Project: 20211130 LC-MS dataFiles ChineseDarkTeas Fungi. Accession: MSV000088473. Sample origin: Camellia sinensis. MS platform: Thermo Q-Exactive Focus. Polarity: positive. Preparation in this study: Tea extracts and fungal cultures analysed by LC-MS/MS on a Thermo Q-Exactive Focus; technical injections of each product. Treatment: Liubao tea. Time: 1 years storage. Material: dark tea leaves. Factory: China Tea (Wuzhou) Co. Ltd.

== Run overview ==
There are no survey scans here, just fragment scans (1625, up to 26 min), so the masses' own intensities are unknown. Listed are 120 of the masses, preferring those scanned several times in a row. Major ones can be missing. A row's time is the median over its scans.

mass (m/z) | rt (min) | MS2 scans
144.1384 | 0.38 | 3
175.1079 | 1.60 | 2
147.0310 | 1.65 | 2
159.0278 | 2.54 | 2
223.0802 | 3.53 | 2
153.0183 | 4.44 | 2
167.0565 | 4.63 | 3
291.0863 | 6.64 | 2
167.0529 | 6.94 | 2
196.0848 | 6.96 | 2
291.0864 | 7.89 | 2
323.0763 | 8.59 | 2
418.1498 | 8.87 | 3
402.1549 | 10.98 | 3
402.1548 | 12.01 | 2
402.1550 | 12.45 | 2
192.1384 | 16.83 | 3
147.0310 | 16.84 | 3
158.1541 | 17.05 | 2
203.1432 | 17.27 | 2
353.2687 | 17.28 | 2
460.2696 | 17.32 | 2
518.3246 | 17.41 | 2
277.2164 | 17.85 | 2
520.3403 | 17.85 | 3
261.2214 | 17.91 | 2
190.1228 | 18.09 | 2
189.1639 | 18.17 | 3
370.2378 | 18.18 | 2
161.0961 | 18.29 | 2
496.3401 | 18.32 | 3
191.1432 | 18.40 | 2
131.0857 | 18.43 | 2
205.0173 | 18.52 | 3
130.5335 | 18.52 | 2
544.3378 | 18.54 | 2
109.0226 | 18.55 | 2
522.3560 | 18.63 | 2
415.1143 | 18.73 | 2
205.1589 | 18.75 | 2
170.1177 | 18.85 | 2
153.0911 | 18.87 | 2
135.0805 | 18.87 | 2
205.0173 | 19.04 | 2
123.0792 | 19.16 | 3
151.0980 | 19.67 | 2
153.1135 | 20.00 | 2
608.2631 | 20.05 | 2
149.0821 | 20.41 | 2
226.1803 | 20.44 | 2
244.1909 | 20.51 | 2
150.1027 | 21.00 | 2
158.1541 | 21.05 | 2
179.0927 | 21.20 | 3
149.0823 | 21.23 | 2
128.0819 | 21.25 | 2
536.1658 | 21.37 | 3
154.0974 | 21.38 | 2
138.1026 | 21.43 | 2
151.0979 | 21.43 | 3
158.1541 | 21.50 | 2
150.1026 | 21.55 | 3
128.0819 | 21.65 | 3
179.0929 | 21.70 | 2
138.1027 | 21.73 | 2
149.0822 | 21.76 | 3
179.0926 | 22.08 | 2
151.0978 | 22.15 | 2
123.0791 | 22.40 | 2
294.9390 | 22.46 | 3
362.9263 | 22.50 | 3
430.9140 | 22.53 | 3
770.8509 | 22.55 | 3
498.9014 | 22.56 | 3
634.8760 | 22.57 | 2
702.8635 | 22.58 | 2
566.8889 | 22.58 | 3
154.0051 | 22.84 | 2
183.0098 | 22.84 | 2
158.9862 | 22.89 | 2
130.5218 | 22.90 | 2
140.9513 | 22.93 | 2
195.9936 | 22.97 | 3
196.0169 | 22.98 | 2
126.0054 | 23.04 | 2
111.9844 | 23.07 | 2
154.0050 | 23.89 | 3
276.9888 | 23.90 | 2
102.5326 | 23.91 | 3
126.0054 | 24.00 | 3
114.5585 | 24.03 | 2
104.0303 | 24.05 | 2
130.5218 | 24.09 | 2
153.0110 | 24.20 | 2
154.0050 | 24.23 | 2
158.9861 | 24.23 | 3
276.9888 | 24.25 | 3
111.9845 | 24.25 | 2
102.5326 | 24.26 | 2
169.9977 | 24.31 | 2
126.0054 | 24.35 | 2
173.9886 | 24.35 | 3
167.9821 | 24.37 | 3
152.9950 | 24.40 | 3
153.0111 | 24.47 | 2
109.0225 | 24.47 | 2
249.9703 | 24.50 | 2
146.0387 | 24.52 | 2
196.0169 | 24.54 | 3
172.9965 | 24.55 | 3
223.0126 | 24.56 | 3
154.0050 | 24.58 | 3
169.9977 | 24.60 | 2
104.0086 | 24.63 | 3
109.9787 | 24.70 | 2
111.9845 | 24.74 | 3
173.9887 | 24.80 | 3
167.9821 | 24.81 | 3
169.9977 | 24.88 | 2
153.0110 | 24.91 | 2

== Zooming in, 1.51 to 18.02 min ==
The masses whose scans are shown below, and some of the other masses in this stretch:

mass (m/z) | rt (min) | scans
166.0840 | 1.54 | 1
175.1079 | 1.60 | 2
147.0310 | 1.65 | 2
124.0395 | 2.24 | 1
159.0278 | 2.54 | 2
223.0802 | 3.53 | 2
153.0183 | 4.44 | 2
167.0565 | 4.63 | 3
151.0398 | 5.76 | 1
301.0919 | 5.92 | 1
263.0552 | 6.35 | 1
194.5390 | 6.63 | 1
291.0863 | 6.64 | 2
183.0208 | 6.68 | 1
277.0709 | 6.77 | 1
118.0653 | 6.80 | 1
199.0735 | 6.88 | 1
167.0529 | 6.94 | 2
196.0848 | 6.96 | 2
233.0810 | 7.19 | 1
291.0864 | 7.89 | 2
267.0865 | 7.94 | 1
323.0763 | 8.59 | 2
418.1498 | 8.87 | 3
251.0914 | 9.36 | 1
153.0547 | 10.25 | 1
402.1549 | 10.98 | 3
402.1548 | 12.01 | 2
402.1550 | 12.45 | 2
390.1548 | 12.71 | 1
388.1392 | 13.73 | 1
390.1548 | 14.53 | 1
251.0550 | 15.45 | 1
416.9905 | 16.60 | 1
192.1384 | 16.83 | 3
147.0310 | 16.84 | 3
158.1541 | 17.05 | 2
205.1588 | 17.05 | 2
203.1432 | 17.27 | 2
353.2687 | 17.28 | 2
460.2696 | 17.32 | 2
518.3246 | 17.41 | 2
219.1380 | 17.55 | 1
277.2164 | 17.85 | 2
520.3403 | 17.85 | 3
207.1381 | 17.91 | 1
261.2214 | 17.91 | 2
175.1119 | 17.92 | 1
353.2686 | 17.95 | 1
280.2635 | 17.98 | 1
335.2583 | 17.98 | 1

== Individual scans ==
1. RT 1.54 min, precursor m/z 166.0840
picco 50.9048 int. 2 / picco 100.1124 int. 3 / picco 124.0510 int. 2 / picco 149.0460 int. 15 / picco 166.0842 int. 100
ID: Likely siloxane background ion.

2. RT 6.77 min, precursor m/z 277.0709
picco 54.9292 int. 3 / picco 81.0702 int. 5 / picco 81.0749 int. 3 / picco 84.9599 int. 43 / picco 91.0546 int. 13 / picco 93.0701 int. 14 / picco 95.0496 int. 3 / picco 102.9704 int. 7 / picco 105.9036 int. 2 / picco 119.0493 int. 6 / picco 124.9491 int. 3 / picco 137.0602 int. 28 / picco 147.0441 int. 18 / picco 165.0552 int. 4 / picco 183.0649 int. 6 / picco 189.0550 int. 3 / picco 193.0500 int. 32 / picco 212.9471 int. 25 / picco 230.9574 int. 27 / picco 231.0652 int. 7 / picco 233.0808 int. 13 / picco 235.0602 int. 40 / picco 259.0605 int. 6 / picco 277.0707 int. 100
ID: Tentative composition C14H13O6+. Another ion of the same compound would help confirm this.
Fragment ions:
  81.0702 = C6H9+
  91.0546 = C7H7+
  93.0701 = C7H9+
  95.0496 = C6H7O+
  119.0493 = C8H7O+
  137.0602 = C8H9O2+
  147.0441 = C9H7O2+
  165.0552 = C9H9O3+
  189.0550 = C11H9O3+ loss of C3H4O3
  193.0500 = C10H9O4+ loss of C4H4O2
  231.0652 = C13H11O4+ loss of CH2O2
  233.0808 = C13H13O4+ loss of CO2
  235.0602 = C12H11O5+ loss of C2H2O
  259.0605 = C14H11O5+ loss of H2O
  277.0707 = precursor

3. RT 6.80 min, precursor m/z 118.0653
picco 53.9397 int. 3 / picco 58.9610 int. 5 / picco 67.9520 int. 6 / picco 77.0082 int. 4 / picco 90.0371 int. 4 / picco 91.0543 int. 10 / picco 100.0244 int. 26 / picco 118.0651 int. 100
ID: Tentative composition C8H8N+.

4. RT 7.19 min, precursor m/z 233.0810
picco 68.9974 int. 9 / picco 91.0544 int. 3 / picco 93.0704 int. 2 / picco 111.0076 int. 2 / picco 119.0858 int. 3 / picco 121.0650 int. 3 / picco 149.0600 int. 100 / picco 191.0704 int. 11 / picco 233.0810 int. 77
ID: C13H13O4+; most likely C13H12O4 as [M+H]+. No structure assigned.
Fragment ions:
  68.9974 = C3HO2+
  149.0600 = C9H9O2+ loss of C4H4O2
  191.0704 = C11H11O3+ loss of C2H2O
  233.0810 = precursor

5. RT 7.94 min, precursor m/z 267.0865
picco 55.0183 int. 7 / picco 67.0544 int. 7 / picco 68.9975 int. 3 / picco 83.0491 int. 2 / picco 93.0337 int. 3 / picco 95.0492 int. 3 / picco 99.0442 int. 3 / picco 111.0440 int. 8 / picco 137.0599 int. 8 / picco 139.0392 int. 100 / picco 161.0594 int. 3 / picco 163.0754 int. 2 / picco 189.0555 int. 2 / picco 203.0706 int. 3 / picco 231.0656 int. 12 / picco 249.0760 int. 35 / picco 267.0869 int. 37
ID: The ion is C13H15O6+.
Fragment ions:
  55.0183 = C3H3O+
  67.0544 = C5H7+
  111.0440 = C6H7O2+
  137.0599 = C8H9O2+
  139.0392 = C7H7O3+
  231.0656 = C13H11O4+ loss of 2 H2O
  249.0760 = C13H13O5+ loss of H2O
  267.0869 = precursor

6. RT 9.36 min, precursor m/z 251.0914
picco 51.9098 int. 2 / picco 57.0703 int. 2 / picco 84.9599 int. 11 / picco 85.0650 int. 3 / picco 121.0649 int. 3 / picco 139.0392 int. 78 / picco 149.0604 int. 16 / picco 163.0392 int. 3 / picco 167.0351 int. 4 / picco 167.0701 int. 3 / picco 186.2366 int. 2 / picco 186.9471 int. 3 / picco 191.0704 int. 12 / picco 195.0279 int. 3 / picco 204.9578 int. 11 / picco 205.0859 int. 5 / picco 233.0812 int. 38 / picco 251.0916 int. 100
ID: The ion is C13H15O5+.
Fragment ions:
  121.0649 = C8H9O+
  139.0392 = C7H7O3+
  149.0604 = C9H9O2+
  167.0351 = C8H7O4+ loss of C5H8O
  191.0704 = C11H11O3+ loss of C2H4O2
  205.0859 = C12H13O3+ loss of CH2O2
  233.0812 = C13H13O4+ loss of H2O
  251.0916 = precursor

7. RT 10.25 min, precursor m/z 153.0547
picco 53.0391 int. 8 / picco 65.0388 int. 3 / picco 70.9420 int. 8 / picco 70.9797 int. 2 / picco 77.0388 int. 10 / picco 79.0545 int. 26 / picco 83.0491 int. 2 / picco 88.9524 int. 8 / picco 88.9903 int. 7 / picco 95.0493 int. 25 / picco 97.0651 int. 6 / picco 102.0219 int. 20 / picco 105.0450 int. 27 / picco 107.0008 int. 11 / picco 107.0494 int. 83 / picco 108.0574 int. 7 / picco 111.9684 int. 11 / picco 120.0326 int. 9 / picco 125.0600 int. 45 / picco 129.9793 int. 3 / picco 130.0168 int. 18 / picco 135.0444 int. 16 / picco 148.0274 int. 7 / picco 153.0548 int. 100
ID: C8H9O3+; most likely C8H8O3 as [M+H]+. No structure assigned.
Fragment ions:
  53.0391 = C4H5+
  77.0388 = C6H5+ loss of C2H4O3
  79.0545 = C6H7+ loss of C2H2O3
  95.0493 = C6H7O+ loss of C2H2O2
  97.0651 = C6H9O+ loss of C2O2
  107.0494 = C7H7O+ loss of CH2O2
  125.0600 = C7H9O2+ loss of CO
  135.0444 = C8H7O2+ loss of H2O
  153.0548 = precursor

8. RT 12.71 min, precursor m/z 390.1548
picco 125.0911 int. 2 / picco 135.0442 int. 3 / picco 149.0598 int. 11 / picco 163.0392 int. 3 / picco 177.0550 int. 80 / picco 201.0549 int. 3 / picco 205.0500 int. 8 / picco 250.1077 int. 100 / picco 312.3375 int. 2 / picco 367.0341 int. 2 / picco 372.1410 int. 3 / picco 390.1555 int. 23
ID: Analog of Puerins I-IV (CCN1C(=O)CCC1c1c(O)cc(O)c2c1OC(c1ccc(O)c(O)c1)C(O)C2); mass difference -12.0000, -C. Ion C20H24NO7+, neutral C20H23NO7. Treat the relationship as a lead only.
Fragment ions:
  135.0442 = C8H7O2+
  149.0598 = C9H9O2+
  163.0392 = C9H7O3+
  177.0550 = C10H9O3+
  205.0500 = C11H9O4+
  250.1077 = C13H16NO4+
  390.1555 = precursor

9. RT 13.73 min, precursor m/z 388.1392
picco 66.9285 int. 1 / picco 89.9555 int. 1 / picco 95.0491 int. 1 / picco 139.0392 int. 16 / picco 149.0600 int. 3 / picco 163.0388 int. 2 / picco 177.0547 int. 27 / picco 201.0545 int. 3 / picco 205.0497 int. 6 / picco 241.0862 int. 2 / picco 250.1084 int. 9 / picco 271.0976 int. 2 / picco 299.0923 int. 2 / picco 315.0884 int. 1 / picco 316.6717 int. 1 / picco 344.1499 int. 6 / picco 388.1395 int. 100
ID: The ion is C20H22NO7+.
Fragment ions:
  95.0491 = C6H7O+
  139.0392 = C7H7O3+
  149.0600 = C9H9O2+
  163.0388 = C9H7O3+
  177.0547 = C10H9O3+
  201.0545 = C12H9O3+
  205.0497 = C11H9O4+
  241.0862 = C15H13O3+
  250.1084 = C13H16NO4+
  271.0976 = C16H15O4+
  299.0923 = C17H15O5+ loss of C3H7NO2
  344.1499 = C19H22NO5+ loss of CO2
  388.1395 = precursor

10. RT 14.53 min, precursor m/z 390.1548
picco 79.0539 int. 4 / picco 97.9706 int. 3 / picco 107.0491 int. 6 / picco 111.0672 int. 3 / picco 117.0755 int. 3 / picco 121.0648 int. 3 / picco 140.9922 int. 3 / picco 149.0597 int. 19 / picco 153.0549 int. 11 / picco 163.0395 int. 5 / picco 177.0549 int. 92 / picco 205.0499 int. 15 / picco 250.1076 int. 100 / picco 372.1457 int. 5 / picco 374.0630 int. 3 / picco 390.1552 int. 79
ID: C20H24NO7+; most likely C20H23NO7 as [M+H]+. No structure assigned.
Fragment ions:
  107.0491 = C7H7O+
  149.0597 = C9H9O2+
  153.0549 = C8H9O3+
  163.0395 = C9H7O3+
  177.0549 = C10H9O3+
  205.0499 = C11H9O4+
  250.1076 = C13H16NO4+
  372.1457 = C20H22NO6+ loss of H2O
  390.1552 = precursor

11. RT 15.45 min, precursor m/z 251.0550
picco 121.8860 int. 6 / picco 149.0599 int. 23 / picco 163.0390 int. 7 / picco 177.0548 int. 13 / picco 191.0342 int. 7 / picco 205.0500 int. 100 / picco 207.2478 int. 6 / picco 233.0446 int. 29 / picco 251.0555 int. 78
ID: C12H11O6+; most likely C12H10O6 as [M+H]+. No structure assigned.
Fragment ions:
  149.0599 = C9H9O2+
  163.0390 = C9H7O3+ loss of C3H4O3
  177.0548 = C10H9O3+ loss of C2H2O3
  191.0342 = C10H7O4+ loss of C2H4O2
  205.0500 = C11H9O4+ loss of CH2O2
  233.0446 = C12H9O5+ loss of H2O
  251.0555 = precursor

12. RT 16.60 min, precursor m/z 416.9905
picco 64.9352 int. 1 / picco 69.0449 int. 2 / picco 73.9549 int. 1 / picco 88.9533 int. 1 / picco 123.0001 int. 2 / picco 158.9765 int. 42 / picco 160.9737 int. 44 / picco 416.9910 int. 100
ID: Likely inorganic or metal-containing ion.

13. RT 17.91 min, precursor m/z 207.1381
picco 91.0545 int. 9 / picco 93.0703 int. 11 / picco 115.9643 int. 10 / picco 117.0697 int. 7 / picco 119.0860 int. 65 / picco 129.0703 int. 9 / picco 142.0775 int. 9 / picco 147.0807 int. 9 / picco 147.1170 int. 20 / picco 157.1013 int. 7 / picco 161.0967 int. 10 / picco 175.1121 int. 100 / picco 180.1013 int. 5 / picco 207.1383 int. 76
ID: The ion is C13H19O2+.
Fragment ions:
  91.0545 = C7H7+
  93.0703 = C7H9+
  117.0697 = C9H9+ loss of C4H10O2
  119.0860 = C9H11+ loss of C4H8O2
  129.0703 = C10H9+
  147.0807 = C10H11O+ loss of C3H8O
  147.1170 = C11H15+ loss of C2H4O2
  157.1013 = C12H13+
  161.0967 = C11H13O+ loss of C2H6O
  175.1121 = C12H15O+ loss of CH4O
  207.1383 = precursor

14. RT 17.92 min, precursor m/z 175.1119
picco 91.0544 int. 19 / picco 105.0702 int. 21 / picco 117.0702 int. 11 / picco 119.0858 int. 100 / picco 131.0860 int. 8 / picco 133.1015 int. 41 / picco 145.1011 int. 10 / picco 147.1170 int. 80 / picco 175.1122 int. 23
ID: The ion is C12H15O+.
Fragment ions:
  91.0544 = C7H7+ loss of C5H8O
  105.0702 = C8H9+ loss of C4H6O
  117.0702 = C9H9+ loss of C3H6O
  119.0858 = C9H11+ loss of C3H4O
  131.0860 = C10H11+ loss of C2H4O
  133.1015 = C10H13+ loss of C2H2O
  145.1011 = C11H13+ loss of CH2O
  147.1170 = C11H15+ loss of CO
  175.1122 = precursor

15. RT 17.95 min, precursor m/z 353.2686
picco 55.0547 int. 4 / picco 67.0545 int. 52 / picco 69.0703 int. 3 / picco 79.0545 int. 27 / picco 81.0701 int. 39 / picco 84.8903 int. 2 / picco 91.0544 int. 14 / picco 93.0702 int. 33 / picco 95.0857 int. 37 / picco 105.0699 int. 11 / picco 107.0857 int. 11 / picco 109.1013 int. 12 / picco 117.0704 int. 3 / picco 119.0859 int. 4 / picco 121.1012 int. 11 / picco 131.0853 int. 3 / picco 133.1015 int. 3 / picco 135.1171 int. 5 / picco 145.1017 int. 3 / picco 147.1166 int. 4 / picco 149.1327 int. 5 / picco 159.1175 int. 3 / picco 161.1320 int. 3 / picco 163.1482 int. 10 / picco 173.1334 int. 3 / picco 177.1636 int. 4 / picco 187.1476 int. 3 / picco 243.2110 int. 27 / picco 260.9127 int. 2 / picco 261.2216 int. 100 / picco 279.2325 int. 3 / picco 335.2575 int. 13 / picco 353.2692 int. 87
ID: Tentatively the lipid MG 18:3 (C21H36O4, [M+H]+).
Fragment ions:
  55.0547 = C4H7+
  67.0545 = C5H7+
  79.0545 = C6H7+
  81.0701 = C6H9+
  91.0544 = C7H7+
  93.0702 = C7H9+
  95.0857 = C7H11+
  105.0699 = C8H9+
  107.0857 = C8H11+
  109.1013 = C8H13+
  121.1012 = C9H13+
  135.1171 = C10H15+
  147.1166 = C11H15+
  149.1327 = C11H17+
  163.1482 = C12H19+
  243.2110 = C18H27+
  261.2216 = C18H29O+ loss of C3H8O3
  353.2692 = precursor

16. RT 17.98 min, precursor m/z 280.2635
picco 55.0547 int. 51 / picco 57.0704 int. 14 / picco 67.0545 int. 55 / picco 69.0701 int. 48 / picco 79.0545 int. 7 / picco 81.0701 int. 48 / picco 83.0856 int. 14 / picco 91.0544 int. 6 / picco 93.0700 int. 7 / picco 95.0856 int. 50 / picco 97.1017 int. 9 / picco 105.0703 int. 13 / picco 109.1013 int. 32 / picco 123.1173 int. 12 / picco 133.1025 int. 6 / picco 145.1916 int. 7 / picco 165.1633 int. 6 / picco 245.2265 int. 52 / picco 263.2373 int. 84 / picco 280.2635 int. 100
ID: The ion is C18H34NO+.
Fragment ions:
  55.0547 = C4H7+
  57.0704 = C4H9+
  67.0545 = C5H7+
  69.0701 = C5H9+
  79.0545 = C6H7+
  81.0701 = C6H9+
  83.0856 = C6H11+
  91.0544 = C7H7+
  93.0700 = C7H9+
  95.0856 = C7H11+
  97.1017 = C7H13+
  105.0703 = C8H9+
  109.1013 = C8H13+
  123.1173 = C9H15+
  165.1633 = C12H21+
  245.2265 = C18H29+ loss of H2O + NH3
  263.2373 = C18H31O+ loss of NH3
  280.2635 = precursor

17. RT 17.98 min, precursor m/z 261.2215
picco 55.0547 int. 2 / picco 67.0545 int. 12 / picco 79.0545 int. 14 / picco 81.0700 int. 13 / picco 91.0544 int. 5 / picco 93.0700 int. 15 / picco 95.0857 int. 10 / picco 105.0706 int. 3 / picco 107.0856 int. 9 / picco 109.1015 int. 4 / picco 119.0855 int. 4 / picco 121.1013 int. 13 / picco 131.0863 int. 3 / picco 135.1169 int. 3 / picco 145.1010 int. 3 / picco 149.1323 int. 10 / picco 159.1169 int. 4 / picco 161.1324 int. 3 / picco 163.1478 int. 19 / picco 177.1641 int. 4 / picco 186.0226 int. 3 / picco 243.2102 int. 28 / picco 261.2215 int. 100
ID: The ion is C18H29O+.
Fragment ions:
  55.0547 = C4H7+
  67.0545 = C5H7+
  79.0545 = C6H7+
  81.0700 = C6H9+
  91.0544 = C7H7+
  93.0700 = C7H9+
  95.0857 = C7H11+
  105.0706 = C8H9+
  107.0856 = C8H11+
  109.1015 = C8H13+
  119.0855 = C9H11+
  121.1013 = C9H13+
  131.0863 = C10H11+
  135.1169 = C10H15+
  145.1010 = C11H13+
  149.1323 = C11H17+
  159.1169 = C12H15+
  161.1324 = C12H17+
  163.1478 = C12H19+ loss of C6H10O
  177.1641 = C13H21+ loss of C5H8O
  243.2102 = C18H27+ loss of H2O
  261.2215 = precursor

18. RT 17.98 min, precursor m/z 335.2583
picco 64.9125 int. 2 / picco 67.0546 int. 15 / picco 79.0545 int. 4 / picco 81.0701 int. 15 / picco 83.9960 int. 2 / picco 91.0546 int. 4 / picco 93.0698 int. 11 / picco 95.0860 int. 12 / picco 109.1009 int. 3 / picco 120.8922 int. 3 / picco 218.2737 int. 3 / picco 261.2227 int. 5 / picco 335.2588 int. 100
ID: Comes out with scan 15, and the two masses fit one molecule, C21H36O4, as [M+H]+ there and [M+H-H2O]+ here. So this ion is probably C21H35O3+.
Fragment ions:
  67.0546 = C5H7+
  79.0545 = C6H7+
  81.0701 = C6H9+
  91.0546 = C7H7+
  93.0698 = C7H9+
  95.0860 = C7H11+
  109.1009 = C8H13+
  261.2227 = C18H29O+ loss of C3H6O2
  335.2588 = precursor

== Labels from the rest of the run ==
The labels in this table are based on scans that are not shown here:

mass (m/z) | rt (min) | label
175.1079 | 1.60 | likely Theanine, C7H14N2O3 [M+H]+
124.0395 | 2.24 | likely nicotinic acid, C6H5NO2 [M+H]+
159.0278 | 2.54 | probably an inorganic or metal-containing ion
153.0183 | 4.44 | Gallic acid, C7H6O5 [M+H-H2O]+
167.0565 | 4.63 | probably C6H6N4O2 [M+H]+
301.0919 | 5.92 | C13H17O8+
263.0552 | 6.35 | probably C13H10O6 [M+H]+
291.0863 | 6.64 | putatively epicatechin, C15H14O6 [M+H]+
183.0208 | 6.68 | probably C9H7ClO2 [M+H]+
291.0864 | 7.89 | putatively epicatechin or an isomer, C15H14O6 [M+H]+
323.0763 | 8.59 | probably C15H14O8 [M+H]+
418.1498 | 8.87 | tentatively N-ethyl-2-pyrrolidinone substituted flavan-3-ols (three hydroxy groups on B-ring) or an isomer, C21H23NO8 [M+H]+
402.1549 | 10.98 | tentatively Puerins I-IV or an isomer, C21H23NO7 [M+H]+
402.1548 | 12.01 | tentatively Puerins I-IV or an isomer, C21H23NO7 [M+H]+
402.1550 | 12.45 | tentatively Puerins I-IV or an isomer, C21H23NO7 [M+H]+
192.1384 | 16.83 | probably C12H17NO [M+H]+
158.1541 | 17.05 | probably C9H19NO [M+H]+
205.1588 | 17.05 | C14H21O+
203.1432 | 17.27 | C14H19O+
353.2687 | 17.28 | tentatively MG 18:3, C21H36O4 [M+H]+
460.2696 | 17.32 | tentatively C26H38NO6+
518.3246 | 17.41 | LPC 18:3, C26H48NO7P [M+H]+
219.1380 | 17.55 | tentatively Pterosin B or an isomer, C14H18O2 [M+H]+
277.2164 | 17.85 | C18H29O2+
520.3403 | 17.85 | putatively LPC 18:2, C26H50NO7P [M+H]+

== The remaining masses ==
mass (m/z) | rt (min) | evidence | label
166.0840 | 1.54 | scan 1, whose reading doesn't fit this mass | no label
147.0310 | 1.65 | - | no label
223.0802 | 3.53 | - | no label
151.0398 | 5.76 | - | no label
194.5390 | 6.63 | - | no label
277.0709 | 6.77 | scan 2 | tentatively C14H13O6+
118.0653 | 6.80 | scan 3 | tentatively C8H8N+
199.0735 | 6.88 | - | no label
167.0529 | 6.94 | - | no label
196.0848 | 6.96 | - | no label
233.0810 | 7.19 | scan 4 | probably C13H12O4 [M+H]+
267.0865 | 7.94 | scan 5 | C13H15O6+
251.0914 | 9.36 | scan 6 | C13H15O5+
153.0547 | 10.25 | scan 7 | probably C8H8O3 [M+H]+
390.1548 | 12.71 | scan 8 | C20H24NO7+
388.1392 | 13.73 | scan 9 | C20H22NO7+
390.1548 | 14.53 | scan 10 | probably C20H23NO7 [M+H]+
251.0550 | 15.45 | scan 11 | probably C12H10O6 [M+H]+
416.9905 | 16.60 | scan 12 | probably an inorganic or metal-containing ion
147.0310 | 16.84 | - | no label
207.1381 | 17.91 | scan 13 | C13H19O2+
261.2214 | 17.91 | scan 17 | C18H29O+
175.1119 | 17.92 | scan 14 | C12H15O+
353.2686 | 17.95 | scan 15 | tentatively MG 18:3, C21H36O4 [M+H]+
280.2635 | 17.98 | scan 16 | C18H34NO+
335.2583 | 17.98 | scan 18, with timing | probably [M+H-H2O]+ of the molecule that gives 353.2686 (tentatively MG 18:3)

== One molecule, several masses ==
- At 17.95 min, 2 masses probably come from one molecule, tentatively MG 18:3 (C21H36O4): 353.2686 [M+H]+ and 335.2583 [M+H-H2O]+.